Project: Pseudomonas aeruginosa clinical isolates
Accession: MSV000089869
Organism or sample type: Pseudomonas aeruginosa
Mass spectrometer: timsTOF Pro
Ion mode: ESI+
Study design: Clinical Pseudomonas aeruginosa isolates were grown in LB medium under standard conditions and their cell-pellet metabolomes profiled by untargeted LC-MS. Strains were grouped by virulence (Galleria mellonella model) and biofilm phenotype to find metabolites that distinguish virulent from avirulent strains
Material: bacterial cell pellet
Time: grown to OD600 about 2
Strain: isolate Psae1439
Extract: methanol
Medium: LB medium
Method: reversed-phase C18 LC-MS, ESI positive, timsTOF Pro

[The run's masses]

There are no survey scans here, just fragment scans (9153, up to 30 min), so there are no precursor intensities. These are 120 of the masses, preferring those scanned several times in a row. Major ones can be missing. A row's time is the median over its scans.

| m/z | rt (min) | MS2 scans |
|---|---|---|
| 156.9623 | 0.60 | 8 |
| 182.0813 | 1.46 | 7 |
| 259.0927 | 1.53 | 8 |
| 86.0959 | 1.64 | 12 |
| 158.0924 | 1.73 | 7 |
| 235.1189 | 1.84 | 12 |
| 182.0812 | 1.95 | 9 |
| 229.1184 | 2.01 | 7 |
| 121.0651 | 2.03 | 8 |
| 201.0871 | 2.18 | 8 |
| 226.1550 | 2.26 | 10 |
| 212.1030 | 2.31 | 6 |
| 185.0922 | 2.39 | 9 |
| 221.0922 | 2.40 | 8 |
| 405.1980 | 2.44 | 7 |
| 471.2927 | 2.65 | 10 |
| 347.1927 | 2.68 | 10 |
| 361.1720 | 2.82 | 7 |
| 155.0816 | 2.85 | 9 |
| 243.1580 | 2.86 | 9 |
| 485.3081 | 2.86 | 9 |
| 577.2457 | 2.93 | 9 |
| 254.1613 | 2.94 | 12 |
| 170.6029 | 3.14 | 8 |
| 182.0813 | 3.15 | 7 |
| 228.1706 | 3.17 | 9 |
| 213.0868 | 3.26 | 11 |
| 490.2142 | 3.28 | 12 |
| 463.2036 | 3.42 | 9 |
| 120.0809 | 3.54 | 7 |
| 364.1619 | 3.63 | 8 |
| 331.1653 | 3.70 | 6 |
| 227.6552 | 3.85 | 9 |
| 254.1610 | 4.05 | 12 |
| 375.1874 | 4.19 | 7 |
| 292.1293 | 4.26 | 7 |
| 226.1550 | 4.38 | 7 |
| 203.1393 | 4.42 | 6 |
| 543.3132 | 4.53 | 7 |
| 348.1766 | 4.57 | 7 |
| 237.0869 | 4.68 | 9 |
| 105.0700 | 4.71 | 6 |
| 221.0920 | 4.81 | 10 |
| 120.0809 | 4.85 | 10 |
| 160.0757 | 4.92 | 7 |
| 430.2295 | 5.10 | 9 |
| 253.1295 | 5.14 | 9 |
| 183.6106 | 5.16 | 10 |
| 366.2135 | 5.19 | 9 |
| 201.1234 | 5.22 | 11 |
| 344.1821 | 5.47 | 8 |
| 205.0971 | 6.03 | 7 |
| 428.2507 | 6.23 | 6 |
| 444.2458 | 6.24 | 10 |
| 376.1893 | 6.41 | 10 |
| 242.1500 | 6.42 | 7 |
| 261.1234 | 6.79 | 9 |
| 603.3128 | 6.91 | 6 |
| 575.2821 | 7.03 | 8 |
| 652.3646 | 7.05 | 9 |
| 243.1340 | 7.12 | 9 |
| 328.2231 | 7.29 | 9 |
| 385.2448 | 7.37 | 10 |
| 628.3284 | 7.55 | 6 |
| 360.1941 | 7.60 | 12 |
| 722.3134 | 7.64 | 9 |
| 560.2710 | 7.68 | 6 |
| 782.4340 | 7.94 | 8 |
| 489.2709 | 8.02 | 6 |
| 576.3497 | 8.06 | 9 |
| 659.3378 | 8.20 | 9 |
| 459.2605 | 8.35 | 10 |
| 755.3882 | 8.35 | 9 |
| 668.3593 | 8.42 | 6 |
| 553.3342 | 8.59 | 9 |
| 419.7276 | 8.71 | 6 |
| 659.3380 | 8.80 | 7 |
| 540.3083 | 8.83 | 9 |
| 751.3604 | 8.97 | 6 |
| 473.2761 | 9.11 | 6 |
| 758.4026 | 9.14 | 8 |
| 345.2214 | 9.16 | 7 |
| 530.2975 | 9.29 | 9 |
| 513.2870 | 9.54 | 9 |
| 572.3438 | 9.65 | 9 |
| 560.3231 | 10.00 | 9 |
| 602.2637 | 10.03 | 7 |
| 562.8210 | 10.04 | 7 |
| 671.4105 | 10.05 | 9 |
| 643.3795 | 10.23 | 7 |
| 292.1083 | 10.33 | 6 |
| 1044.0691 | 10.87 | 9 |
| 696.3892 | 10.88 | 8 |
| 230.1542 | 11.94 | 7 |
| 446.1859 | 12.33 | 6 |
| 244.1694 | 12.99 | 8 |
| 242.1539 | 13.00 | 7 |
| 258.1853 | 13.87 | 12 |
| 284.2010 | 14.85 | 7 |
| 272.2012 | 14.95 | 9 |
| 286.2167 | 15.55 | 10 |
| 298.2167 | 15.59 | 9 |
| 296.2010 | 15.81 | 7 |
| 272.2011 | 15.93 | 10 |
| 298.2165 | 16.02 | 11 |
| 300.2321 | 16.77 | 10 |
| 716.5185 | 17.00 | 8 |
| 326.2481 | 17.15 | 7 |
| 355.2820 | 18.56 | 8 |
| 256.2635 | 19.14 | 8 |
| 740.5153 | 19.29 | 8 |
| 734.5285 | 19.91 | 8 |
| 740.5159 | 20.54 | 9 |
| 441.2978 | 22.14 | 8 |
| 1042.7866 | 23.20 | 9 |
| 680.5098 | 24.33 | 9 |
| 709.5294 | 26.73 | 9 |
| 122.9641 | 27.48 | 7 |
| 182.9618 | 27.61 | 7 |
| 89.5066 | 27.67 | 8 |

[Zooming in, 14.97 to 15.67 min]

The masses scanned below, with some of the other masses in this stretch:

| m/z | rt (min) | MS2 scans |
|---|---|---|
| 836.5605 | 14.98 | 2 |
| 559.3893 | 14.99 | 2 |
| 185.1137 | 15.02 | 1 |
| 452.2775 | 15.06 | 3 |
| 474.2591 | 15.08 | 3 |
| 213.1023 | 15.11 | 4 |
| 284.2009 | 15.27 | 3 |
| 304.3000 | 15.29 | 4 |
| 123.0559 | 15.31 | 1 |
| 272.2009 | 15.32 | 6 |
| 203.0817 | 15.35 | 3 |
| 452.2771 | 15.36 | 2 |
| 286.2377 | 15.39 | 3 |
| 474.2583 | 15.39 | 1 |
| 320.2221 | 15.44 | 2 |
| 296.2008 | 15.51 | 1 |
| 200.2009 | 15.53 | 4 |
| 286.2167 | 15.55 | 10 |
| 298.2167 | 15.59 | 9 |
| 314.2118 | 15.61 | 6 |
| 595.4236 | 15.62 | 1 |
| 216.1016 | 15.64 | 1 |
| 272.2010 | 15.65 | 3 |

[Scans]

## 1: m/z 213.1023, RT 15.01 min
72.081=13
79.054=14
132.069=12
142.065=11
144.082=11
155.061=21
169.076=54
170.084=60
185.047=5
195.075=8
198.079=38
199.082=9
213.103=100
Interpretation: C13H12N2O, [M+H]+: Harmine or an isomer (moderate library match). COc1ccc2c(c1)[nH]c1c(C)nccc12.
Peaks: 213.103 precursor; 198.079 C12H10N2O+•; 170.084 C11H10N2+•; 169.076 C11H9N2+ loss of C2H4O; 155.061 C10H7N2+ loss of C3H6O; 142.065 C10H8N+ loss of C3H5NO

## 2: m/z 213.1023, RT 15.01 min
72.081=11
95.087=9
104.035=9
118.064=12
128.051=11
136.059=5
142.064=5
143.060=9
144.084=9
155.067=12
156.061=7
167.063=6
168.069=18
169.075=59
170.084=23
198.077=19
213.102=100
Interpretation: C13H13N2O+; most likely C13H12N2O as [M+H]+. No structure assigned. Estimated probability 0.94.
Peaks: 213.102 precursor; 170.084 C11H10N2+•; 169.075 C11H9N2+ loss of C2H4O; 168.069 C11H8N2+•; 143.060 C9H7N2+ loss of C4H6O

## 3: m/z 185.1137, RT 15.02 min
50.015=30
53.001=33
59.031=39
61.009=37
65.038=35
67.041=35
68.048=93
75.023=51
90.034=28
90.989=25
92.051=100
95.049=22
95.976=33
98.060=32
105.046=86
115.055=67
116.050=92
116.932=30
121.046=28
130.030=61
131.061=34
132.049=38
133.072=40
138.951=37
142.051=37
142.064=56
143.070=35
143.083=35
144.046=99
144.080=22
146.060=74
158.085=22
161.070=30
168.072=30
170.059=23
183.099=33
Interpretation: Unknown.

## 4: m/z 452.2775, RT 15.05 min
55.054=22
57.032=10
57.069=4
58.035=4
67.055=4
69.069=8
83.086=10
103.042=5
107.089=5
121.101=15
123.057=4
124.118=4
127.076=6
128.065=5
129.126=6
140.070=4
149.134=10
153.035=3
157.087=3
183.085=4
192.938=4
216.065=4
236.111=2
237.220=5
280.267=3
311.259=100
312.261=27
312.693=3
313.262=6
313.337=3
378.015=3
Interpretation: lysophosphatidylethanolamine; LPE 16:1; C21H42NO7P; [M+H]+. The chain is known only by its carbons and double bonds.
Peaks: 311.259 C19H35O3+; 127.076 C7H11O2+; 121.101 C9H13+; 83.086 C6H11+; 55.054 C4H7+

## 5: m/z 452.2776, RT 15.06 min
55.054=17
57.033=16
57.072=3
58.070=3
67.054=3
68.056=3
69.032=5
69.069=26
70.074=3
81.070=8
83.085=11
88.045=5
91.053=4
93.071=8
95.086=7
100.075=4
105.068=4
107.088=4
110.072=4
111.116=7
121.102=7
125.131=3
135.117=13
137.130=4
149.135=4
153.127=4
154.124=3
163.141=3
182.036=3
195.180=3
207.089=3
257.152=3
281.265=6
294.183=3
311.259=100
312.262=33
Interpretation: Lipid: LPE 16:1 (C21H42NO7P, [M+H]+).
Peaks: 311.259 C19H35O3+; 153.127 C10H17O+; 135.117 C10H15+; 121.102 C9H13+; 111.116 C8H15+; 100.075 C5H10NO+; 95.086 C7H11+; 93.071 C7H9+; 83.085 C6H11+; 81.070 C6H9+; 69.069 C5H9+; 57.033 C3H5O+; 55.054 C4H7+

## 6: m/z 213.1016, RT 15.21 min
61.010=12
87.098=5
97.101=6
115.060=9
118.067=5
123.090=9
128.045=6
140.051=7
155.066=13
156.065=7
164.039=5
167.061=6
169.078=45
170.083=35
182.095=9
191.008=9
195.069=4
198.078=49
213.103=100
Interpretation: C13H13N2O+; most likely C13H12N2O as [M+H]+. No structure assigned.

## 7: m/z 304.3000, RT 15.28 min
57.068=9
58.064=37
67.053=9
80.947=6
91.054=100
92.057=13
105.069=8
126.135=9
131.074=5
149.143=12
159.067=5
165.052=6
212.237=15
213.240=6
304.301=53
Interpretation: Benzododecinium, CCCCCCCCCCCC[N+](C)(C)Cc1ccccc1 or a close isomer (C21H38N, [M]+). Estimated probability 0.94.
Peaks: 304.301 precursor; 212.237 C14H30N+ loss of C7H8; 105.069 C8H9+; 91.054 C7H7+; 58.064 C3H8N+

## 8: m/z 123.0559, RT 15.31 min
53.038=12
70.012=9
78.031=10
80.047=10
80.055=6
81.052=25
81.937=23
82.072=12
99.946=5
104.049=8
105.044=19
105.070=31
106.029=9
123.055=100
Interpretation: Losses from the precursor: NH3 to 106.029. Fragments with one fitting formula: 53.038 C4H5+.

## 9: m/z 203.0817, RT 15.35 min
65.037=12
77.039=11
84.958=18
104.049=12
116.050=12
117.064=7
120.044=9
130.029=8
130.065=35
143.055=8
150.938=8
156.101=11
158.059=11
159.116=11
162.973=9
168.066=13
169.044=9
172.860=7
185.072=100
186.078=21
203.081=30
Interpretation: C11H11N2O2+; most likely C11H10N2O2 as [M+H]+. No structure assigned. Estimated probability 0.94.
Peaks: 203.081 precursor; 186.078 C11H10N2O+•; 185.072 C11H9N2O+ loss of H2O; 130.065 C9H8N+ loss of C2H3NO2; 120.044 C7H6NO+ loss of C4H5NO; 116.050 C8H6N+ loss of C3H5NO2; 77.039 C6H5+
Ranked candidates for C11H10N2O2 [M+H]+: 43% Vasicinone, O=c1c2ccccc2nc2n1CCC2O; 57% none of these

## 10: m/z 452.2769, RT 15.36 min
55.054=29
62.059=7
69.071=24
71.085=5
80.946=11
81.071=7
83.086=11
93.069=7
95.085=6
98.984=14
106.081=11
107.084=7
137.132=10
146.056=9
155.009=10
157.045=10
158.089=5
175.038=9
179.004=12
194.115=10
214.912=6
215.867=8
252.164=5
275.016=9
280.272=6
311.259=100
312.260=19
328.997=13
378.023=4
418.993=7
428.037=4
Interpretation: Level 3: LPE 16:1 | C21H42NO7P | [M+H]+. The chain is known only by its carbons and double bonds.
Peaks: 311.259 C19H35O3+; 175.038 C10H7O3+; 137.132 C10H17+; 98.984 H4O4P+; 95.085 C7H11+; 93.069 C7H9+; 83.086 C6H11+; 81.071 C6H9+; 71.085 C5H11+; 55.054 C4H7+

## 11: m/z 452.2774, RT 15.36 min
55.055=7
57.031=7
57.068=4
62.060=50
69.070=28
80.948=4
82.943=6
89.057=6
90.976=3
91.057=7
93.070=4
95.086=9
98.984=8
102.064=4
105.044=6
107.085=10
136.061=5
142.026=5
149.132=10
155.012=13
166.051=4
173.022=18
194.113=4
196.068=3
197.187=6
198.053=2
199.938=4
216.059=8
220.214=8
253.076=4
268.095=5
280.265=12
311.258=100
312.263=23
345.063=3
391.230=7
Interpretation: Lipid: LPE 16:1 (C21H42NO7P, [M+H]+). The chain is known only by its carbons and double bonds.
Peaks: 311.258 C19H35O3+; 268.095 C9H19NO6P+; 173.022 C3H10O6P+; 149.132 C11H17+; 142.026 C2H9NO4P+; 136.061 C4H10NO4+; 107.085 C8H11+; 98.984 H4O4P+; 95.086 C7H11+; 93.070 C7H9+; 69.070 C5H9+; 62.060 C2H8NO+

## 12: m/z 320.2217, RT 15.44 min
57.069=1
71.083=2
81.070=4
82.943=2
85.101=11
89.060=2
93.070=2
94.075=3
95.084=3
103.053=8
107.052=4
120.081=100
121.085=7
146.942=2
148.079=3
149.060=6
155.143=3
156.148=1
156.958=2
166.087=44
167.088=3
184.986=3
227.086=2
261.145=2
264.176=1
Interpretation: Level 2: Phe-C10:0 | C19H29NO3 | [M+H]+ | CCCCCCCCCC(=O)NC(Cc1ccccc1)C(=O)O.
Peaks: 166.087 C9H12NO2+ from *NC(Cc1ccccc1)C(=O)O; 155.143 C10H19O+ from *C(=O)CCCCCCCCC; 149.060 C9H9O2+ from *C(Cc1ccccc1)C(=O)O; 120.081 C8H10N+ phenylalanine immonium; 103.053 C8H7+; 85.101 C6H13+; 81.070 C6H9+; 57.069 C4H9+ from *CCCC

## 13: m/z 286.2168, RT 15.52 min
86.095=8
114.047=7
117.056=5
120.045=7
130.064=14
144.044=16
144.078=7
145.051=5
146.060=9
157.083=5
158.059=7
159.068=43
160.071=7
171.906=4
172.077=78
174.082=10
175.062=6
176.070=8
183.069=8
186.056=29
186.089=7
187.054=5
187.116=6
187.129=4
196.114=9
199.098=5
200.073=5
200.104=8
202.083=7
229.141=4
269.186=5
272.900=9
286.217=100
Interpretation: C19H28NO+; most likely C19H27NO as [M+H]+. No structure assigned. Estimated probability 0.93.
Peaks: 286.217 precursor; 172.077 C11H10NO+; 159.068 C10H9NO+•; 146.060 C9H8NO+; 144.044 C9H6NO+; 130.064 C9H8N+; 120.045 C7H6NO+
Ranked candidates for C19H27NO [M+H]+: 48% 2-Decyl-1H-quinolin-4-one, CCCCCCCCCCc1cc(=O)c2ccccc2[nH]1; 52% none of these

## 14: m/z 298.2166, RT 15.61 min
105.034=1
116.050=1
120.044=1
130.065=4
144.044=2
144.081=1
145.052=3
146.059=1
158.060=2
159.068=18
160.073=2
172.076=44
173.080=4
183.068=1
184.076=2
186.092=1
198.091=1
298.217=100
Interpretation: Level 3: C20H27NO | [M+H]+ | CCCCCCCCC=CCc1cc(=O)c2ccccc2[nH]1 or isomer The spectrum does not place double bonds or branches.
Peaks: 298.217 precursor; 198.091 C13H12NO+; 186.092 C12H12NO+; 184.076 C12H10NO+; 172.076 C11H10NO+; 159.068 C10H9NO+•; 158.060 C10H8NO+; 130.065 C9H8N+

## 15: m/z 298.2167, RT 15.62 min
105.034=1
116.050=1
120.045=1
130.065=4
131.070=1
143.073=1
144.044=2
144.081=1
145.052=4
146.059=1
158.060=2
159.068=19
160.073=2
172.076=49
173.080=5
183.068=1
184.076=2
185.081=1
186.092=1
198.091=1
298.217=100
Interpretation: Composition C20H28NO+; not identified further. Estimated probability 1.00.
Peaks: 298.217 precursor; 184.076 C12H10NO+; 172.076 C11H10NO+; 159.068 C10H9NO+•; 158.060 C10H8NO+; 130.065 C9H8N+

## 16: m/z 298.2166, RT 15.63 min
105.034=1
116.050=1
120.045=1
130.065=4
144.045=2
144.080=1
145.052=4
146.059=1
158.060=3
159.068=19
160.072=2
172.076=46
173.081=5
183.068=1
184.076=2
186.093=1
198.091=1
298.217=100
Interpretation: C20H27NO, [M+H]+: C(=CCc1cc(=O)c2ccccc2[nH]1)CCCCCCCC or an isomer (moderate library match). Chain isomers are possible.
Peaks: 298.217 precursor; 198.091 C13H12NO+; 184.076 C12H10NO+; 172.076 C11H10NO+; 159.068 C10H9NO+•; 158.060 C10H8NO+; 130.065 C9H8N+

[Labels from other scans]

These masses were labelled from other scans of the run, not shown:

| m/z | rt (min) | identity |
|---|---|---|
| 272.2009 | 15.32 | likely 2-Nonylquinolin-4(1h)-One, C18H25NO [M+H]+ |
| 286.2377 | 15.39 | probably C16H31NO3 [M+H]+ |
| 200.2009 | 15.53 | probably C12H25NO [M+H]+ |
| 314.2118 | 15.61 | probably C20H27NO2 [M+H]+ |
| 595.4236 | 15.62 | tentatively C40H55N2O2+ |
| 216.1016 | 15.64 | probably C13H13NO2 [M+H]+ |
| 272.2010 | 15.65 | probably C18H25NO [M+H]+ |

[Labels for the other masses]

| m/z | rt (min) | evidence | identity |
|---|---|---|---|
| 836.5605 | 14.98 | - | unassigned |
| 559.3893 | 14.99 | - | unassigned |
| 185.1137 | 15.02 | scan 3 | unassigned |
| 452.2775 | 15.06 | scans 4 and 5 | LPE 16:1, C21H42NO7P [M+H]+ |
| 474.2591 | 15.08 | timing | probably [M+Na]+ of the molecule that gives 452.2775 (LPE 16:1) |
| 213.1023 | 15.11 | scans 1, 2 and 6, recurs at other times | tentatively Harmine or an isomer, C13H12N2O [M+H]+ (perhaps background, or a peak's tail) |
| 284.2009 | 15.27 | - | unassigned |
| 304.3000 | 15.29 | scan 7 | Benzododecinium or an isomer, C21H38N [M]+, usually a lab contaminant |
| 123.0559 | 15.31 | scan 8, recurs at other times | unassigned (perhaps background, or a peak's tail) |
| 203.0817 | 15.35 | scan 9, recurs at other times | probably C11H10N2O2 [M+H]+ (perhaps background, or a peak's tail) |
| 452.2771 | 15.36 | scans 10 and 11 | LPE 16:1, C21H42NO7P [M+H]+ |
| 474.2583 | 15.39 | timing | probably [M+Na]+ of the molecule that gives 452.2771 (LPE 16:1) |
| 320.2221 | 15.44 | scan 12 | putatively Phe-C10:0, C19H29NO3 [M+H]+ |
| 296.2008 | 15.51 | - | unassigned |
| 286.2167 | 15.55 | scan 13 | probably C19H27NO [M+H]+ |
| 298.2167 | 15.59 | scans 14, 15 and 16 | tentatively CCCCCCCCC=CCc1cc(=O)c2ccccc2[nH]1 or an isomer, C20H27NO [M+H]+ |

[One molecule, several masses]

- At 15.06 min, 2 masses probably come from one molecule, LPE 16:1 (C21H42NO7P): 452.2775 [M+H]+ and 474.2591 [M+Na]+.
- At 15.36 min, 2 masses probably come from one molecule, LPE 16:1 (C21H42NO7P): 452.2771 [M+H]+ and 474.2583 [M+Na]+.